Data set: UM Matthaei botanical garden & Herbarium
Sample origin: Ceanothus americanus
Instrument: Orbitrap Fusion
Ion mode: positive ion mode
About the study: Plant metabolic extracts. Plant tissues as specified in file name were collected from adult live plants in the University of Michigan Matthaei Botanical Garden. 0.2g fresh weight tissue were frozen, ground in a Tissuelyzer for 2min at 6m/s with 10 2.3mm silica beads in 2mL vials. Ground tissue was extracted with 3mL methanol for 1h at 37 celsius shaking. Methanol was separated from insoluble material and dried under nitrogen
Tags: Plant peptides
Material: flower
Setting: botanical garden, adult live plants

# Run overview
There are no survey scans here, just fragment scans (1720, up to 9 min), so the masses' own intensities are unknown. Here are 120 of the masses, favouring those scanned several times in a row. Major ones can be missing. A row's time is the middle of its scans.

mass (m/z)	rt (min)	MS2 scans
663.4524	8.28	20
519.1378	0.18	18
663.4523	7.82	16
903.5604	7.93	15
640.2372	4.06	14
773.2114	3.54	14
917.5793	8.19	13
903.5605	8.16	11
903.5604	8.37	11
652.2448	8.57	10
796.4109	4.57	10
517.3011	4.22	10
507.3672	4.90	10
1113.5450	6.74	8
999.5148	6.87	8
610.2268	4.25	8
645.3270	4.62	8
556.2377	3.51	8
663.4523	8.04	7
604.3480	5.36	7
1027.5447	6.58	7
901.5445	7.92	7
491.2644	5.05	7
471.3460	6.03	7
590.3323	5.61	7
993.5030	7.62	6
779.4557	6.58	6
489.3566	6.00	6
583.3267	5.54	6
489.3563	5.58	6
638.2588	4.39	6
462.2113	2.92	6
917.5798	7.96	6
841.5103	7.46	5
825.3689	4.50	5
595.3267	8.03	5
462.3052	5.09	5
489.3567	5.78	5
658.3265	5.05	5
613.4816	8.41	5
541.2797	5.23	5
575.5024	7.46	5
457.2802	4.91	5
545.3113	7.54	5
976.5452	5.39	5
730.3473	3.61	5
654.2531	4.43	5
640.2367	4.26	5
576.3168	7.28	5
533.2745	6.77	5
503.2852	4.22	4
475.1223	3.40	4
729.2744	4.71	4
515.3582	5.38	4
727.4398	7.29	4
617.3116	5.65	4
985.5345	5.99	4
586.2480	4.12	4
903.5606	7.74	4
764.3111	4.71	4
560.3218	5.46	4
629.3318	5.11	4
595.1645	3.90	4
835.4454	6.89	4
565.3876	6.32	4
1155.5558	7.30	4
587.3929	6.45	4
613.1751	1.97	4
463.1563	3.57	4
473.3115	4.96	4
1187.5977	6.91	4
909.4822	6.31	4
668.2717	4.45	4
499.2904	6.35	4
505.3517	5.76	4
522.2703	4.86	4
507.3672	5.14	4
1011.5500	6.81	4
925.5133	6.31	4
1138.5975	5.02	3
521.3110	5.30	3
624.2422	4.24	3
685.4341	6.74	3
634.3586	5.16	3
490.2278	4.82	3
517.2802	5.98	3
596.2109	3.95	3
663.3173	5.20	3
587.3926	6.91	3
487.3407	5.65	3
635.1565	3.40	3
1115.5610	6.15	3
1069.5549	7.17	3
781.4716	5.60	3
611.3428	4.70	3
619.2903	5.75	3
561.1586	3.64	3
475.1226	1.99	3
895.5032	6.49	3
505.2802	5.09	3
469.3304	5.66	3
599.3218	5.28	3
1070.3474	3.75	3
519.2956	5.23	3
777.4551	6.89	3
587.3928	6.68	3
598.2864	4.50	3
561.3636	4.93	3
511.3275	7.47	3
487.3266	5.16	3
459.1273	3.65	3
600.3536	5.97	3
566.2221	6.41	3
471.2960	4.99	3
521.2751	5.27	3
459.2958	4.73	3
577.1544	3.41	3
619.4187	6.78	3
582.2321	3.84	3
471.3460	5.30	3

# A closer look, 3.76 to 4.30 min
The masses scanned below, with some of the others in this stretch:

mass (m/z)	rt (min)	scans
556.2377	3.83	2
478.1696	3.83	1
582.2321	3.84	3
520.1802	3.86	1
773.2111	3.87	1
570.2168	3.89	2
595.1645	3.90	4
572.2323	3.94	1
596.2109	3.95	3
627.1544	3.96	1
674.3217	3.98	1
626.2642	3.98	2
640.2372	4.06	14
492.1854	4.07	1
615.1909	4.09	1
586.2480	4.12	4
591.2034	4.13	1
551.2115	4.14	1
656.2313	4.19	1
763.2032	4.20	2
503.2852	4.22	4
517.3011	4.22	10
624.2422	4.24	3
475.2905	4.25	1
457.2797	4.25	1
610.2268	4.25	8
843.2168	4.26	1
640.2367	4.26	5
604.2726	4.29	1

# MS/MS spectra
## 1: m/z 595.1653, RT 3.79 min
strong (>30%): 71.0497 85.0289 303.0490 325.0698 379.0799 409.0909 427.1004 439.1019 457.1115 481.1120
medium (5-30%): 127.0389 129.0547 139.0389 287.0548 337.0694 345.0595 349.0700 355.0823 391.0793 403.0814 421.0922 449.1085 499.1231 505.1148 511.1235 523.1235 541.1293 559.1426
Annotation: Composition C27H31O15+; not identified further. Class: Flavonoids.
Annotated peaks:
71.0497 C4H7O+
85.0289 C4H5O2+
127.0389 C6H7O3+
129.0547 C6H9O3+
139.0389 C7H7O3+
287.0548 C15H11O6+
303.0490 C15H11O7+
325.0698 C18H13O6+
337.0694 C19H13O6+
345.0595 C17H13O8+
355.0823 C19H15O7+
427.1004 C22H19O9+
449.1085 C21H21O11+
457.1115 C23H21O10+
481.1120 C25H21O10+
499.1231 C25H23O11+
505.1148 C27H21O10+
511.1235 C26H23O11+
523.1235 C27H23O11+
559.1426 C27H27O13+

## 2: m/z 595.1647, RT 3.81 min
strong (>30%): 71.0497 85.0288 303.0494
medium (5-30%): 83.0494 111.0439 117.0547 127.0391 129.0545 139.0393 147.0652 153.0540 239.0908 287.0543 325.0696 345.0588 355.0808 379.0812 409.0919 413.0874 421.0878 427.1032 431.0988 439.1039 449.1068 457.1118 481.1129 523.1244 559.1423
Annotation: Composition C27H31O15+; not identified further.
Annotated peaks:
71.0497 C4H7O+
83.0494 C5H7O+
85.0288 C4H5O2+
111.0439 C6H7O2+
117.0547 C5H9O3+
127.0391 C6H7O3+
129.0545 C6H9O3+
139.0393 C7H7O3+
147.0652 C6H11O4+
153.0540 C8H9O3+
239.0908 C12H15O5+
287.0543 C15H11O6+
303.0494 C15H11O7+
325.0696 C18H13O6+
345.0588 C17H13O8+
355.0808 C19H15O7+
413.0874 C21H17O9+
427.1032 C22H19O9+
431.0988 C21H19O10+
449.1068 C21H21O11+
457.1118 C23H21O10+
481.1129 C25H21O10+
523.1244 C27H23O11+
559.1423 C27H27O13+

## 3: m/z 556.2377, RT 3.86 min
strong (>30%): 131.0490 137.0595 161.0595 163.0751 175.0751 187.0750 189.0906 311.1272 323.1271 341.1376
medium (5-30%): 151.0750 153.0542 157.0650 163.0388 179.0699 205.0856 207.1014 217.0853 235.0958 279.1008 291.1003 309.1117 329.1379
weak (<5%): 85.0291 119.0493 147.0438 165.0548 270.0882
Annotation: Level 3: C26H34O12 | [M+NH4]+ | COc1cc(C(O)C2COC(c3ccc(OC4OC(CO)C(O)C(O)C4O)c(OC)c3)C2CO)ccc1O or isomer Alternative with the same formula: COc1ccc(C(OC2OC(CO)C(O)C(O)C2O)C(CO)Oc2ccc(C=CCO)cc2OC)cc1O.
Annotated peaks:
137.0595 C8H9O2+
153.0542 C8H9O3+
157.0650 C11H9O+
163.0751 C10H11O2+
175.0751 C11H11O2+
187.0750 C12H11O2+
189.0906 C12H13O2+
205.0856 C12H13O3+
207.1014 C12H15O3+
217.0853 C13H13O3+
279.1008 C18H15O3+
291.1003 C19H15O3+

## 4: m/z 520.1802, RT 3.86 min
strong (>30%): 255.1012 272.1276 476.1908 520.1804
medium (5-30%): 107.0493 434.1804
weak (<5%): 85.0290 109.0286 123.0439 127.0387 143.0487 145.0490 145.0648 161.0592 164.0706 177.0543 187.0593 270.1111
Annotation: Ion C25H30NO11+, likely [M+H]+ of C25H29NO11; structure open. Class: Isoquinolines and derivatives.
Annotated peaks:
107.0493 C7H7O+
109.0286 C6H5O2+
123.0439 C7H7O2+
127.0387 C6H7O3+
161.0592 C10H9O2+
164.0706 C9H10NO2+
177.0543 C10H9O3+
255.1012 C16H15O3+
272.1276 C16H18NO3+
434.1804 C22H28NO8+
476.1908 C24H30NO9+
520.1804 precursor

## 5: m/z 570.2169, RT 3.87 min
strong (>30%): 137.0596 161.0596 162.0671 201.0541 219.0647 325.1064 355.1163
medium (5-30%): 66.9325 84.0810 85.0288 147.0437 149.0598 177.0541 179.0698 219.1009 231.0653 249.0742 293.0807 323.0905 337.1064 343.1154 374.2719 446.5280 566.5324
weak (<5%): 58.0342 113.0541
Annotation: Ion C26H36NO13+, likely [M+NH4]+ of C26H32O13; structure open.
Chance of each structure for C26H32O13 [M+NH4]+:
COc1cc(C=CC(=O)O)ccc1OC(CO)C(O)c1ccc(OC2OC(CO)C(O)C(O)C2O)c(OC)c1, p=8%
COc1cc(C(OC2OC(CO)C(O)C(O)C2O)C(CO)Oc2ccc(C=CC(=O)O)cc2OC)ccc1O (in silico), p=5%
none of these, p=87%
Annotated peaks:
85.0288 C4H5O2+
137.0596 C8H9O2+
147.0437 C9H7O2+
149.0598 C9H9O2+
161.0596 C10H9O2+
162.0671 C10H10O2+•
177.0541 C10H9O3+
179.0698 C10H11O3+
201.0541 C12H9O3+
219.0647 C12H11O4+
219.1009 C13H15O3+
231.0653 C13H11O4+
293.0807 C18H13O4+

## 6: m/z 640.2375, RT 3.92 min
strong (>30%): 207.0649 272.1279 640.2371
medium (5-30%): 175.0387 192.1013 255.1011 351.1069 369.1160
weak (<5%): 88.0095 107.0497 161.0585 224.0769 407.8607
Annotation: Ion C33H38NO12+, likely [M+H]+ of C33H37NO12; structure open.
Annotated peaks:
175.0387 C10H7O3+
192.1013 C11H14NO2+
207.0649 C11H11O4+
255.1011 C16H15O3+
272.1279 C16H18NO3+
351.1069 C17H19O8+
369.1160 C17H21O9+
640.2371 precursor

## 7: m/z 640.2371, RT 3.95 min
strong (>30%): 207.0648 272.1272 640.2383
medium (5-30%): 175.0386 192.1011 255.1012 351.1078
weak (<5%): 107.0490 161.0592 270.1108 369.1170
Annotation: Ion C33H38NO12+, likely [M+H]+ of C33H37NO12; structure open.
Annotated peaks:
175.0386 C10H7O3+
192.1011 C11H14NO2+
207.0648 C11H11O4+
255.1012 C16H15O3+
272.1272 C16H18NO3+
351.1078 C17H19O8+
369.1170 C17H21O9+
640.2383 precursor

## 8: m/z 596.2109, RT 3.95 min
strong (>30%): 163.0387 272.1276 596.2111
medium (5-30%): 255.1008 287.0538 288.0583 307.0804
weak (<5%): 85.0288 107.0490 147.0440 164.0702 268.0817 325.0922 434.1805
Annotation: Tentative formulas, best first: C24H39NO14P+, score 0.38; C31H34NO11+, score 0.11.

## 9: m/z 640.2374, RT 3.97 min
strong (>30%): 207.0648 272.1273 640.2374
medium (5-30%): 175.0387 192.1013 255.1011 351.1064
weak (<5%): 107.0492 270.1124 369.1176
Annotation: Ion C33H38NO12+, likely [M+H]+ of C33H37NO12; structure open.
Annotated peaks:
175.0387 C10H7O3+
192.1013 C11H14NO2+
207.0648 C11H11O4+
255.1011 C16H15O3+
272.1273 C16H18NO3+
351.1064 C17H19O8+
369.1176 C17H21O9+
640.2374 precursor

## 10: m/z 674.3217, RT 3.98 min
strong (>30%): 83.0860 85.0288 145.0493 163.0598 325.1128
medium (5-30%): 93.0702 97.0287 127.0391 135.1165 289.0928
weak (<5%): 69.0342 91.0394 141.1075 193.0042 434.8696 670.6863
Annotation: Ion C28H52NO17+, likely [M+NH4]+ of C28H48O17; structure open.
Annotated peaks:
83.0860 C6H11+
85.0288 C4H5O2+
91.0394 C3H7O3+
93.0702 C7H9+
97.0287 C5H5O2+
127.0391 C6H7O3+
135.1165 C10H15+
145.0493 C6H9O4+
163.0598 C6H11O5+
289.0928 C12H17O8+
325.1128 C12H21O10+

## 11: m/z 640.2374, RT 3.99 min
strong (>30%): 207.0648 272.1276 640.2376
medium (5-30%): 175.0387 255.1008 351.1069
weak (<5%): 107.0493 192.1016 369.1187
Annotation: Ion C33H38NO12+, likely [M+H]+ of C33H37NO12; structure open.
Annotated peaks:
175.0387 C10H7O3+
207.0648 C11H11O4+
255.1008 C16H15O3+
272.1276 C16H18NO3+
351.1069 C17H19O8+
640.2376 precursor

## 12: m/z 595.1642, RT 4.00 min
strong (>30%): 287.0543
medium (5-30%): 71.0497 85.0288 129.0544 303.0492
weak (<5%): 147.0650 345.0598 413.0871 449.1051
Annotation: Composition C27H31O15+; not identified further.
Annotated peaks:
71.0497 C4H7O+
85.0288 C4H5O2+
129.0544 C6H9O3+
287.0543 C15H11O6+
303.0492 C15H11O7+

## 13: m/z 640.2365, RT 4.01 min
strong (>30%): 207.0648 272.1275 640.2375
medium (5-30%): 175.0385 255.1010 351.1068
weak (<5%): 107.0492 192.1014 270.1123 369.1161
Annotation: Ion C33H38NO12+, likely [M+H]+ of C33H37NO12; structure open.
Annotated peaks:
107.0492 C7H7O+
175.0385 C10H7O3+
207.0648 C11H11O4+
255.1010 C16H15O3+
272.1275 C16H18NO3+
351.1068 C17H19O8+
640.2375 precursor

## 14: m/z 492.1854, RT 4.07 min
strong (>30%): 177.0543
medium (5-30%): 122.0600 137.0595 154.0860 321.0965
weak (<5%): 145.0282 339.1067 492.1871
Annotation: Ion C24H30NO10+, likely [M+H]+ of C24H29NO10; structure open.
Annotated peaks:
122.0600 C7H8NO+
137.0595 C8H9O2+
154.0860 C8H12NO2+
177.0543 C10H9O3+
321.0965 C16H17O7+
339.1067 C16H19O8+
492.1871 precursor

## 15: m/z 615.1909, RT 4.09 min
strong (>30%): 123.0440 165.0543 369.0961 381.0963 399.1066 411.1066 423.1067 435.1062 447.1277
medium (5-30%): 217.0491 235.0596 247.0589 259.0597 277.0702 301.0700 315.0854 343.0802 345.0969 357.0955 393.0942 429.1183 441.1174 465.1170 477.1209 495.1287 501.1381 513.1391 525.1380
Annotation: Ion C27H35O16+, likely [M+H]+ of C27H34O16; structure open.
Chance of each structure for C27H34O16 [M+H]+:
O=C(CCc1ccc(O)c(O)c1)c1c(O)c(C2OC(CO)C(O)C(O)C2O)c(O)c(C2OC(CO)C(O)C(O)C2O)c1O (in silico), p=13%
OCC1OC(c2c(O)c3c(c(C4OC(CO)C(O)C(O)C4O)c2O)OC(c2ccc(O)c(O)c2)C(O)C3)C(O)C(O)C1O, p=10%
none of these, p=77%
Annotated peaks:
123.0440 C7H7O2+
165.0543 C9H9O3+
217.0491 C12H9O4+
235.0596 C12H11O5+
247.0589 C13H11O5+
259.0597 C14H11O5+
277.0702 C14H13O6+
301.0700 C16H13O6+
315.0854 C17H15O6+
343.0802 C18H15O7+
345.0969 C18H17O7+
357.0955 C19H17O7+
435.1062 C24H19O8+
447.1277 C22H23O10+
465.1170 C25H21O9+
495.1287 C26H23O10+
501.1381 C25H25O11+
513.1391 C26H25O11+
525.1380 C27H25O11+

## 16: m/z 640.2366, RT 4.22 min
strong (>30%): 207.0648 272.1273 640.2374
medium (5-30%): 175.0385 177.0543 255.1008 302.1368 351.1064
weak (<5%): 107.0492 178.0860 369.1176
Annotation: Ion C33H38NO12+, likely [M+H]+ of C33H37NO12; structure open.
Annotated peaks:
175.0385 C10H7O3+
177.0543 C10H9O3+
178.0860 C10H12NO2+
207.0648 C11H11O4+
255.1008 C16H15O3+
272.1273 C16H18NO3+
351.1064 C17H19O8+
640.2374 precursor

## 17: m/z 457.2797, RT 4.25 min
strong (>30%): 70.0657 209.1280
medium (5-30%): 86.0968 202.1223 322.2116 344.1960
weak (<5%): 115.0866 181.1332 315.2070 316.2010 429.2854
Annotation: Ion C25H37N4O4+, likely [M+H]+ of C25H36N4O4; structure open. Class: Carboxylic acids and derivatives.
Annotated peaks:
70.0657 C4H8N+
86.0968 C5H12N+
115.0866 C5H11N2O+
202.1223 C13H16NO+
209.1280 C11H17N2O2+
322.2116 C17H28N3O3+
344.1960 C19H26N3O3+

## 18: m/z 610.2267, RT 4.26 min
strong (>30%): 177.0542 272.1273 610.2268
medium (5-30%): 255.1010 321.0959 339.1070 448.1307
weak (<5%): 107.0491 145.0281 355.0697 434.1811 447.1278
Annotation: Ion C32H36NO11+, likely [M+H]+ of C32H35NO11; structure open.
Annotated peaks:
145.0281 C9H5O2+
177.0542 C10H9O3+
255.1010 C16H15O3+
272.1273 C16H18NO3+
321.0959 C16H17O7+
339.1070 C16H19O8+
610.2268 precursor

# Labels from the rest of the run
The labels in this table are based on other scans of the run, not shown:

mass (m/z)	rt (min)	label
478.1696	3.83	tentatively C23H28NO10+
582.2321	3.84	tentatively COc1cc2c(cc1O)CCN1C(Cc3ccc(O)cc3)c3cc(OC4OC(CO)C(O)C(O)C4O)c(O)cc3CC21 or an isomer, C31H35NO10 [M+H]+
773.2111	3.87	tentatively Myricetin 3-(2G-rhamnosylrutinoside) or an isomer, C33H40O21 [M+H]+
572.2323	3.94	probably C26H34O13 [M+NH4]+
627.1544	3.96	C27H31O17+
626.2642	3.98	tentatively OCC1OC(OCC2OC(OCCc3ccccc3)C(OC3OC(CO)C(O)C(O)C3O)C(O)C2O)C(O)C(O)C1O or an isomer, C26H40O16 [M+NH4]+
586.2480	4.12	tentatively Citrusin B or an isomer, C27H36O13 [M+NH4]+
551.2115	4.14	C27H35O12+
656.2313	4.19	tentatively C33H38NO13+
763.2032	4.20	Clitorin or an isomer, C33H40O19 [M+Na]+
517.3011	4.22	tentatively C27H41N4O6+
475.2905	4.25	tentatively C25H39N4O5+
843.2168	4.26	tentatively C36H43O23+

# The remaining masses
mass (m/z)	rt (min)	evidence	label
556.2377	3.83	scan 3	tentatively COc1cc(C(O)C2COC(c3ccc(OC4OC(CO)C(O)C(O)C4O)c(OC)c3)C2CO)ccc1O or an isomer, C26H34O12 [M+NH4]+
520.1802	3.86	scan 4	probably C25H29NO11 [M+H]+
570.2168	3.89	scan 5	probably C26H32O13 [M+NH4]+
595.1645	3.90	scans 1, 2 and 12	C27H31O15+
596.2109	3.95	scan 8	unknown
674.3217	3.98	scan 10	probably C28H48O17 [M+NH4]+
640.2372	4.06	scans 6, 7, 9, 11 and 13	probably C33H37NO12 [M+H]+
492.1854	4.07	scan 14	probably C24H29NO10 [M+H]+
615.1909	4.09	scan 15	probably C27H34O16 [M+H]+
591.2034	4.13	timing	probably [M+Na]+ of the molecule that gives 586.2480 (tentatively Citrusin B or an isomer)
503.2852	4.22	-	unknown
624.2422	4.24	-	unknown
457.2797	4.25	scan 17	probably C25H36N4O4 [M+H]+
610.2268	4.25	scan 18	probably C32H35NO11 [M+H]+
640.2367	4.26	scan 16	probably C33H37NO12 [M+H]+
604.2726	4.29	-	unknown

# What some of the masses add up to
- At 4.12 min, 2 masses probably come from one molecule, tentatively Citrusin B or an isomer (C27H36O13): 586.2480 [M+NH4]+ and 591.2034 [M+Na]+.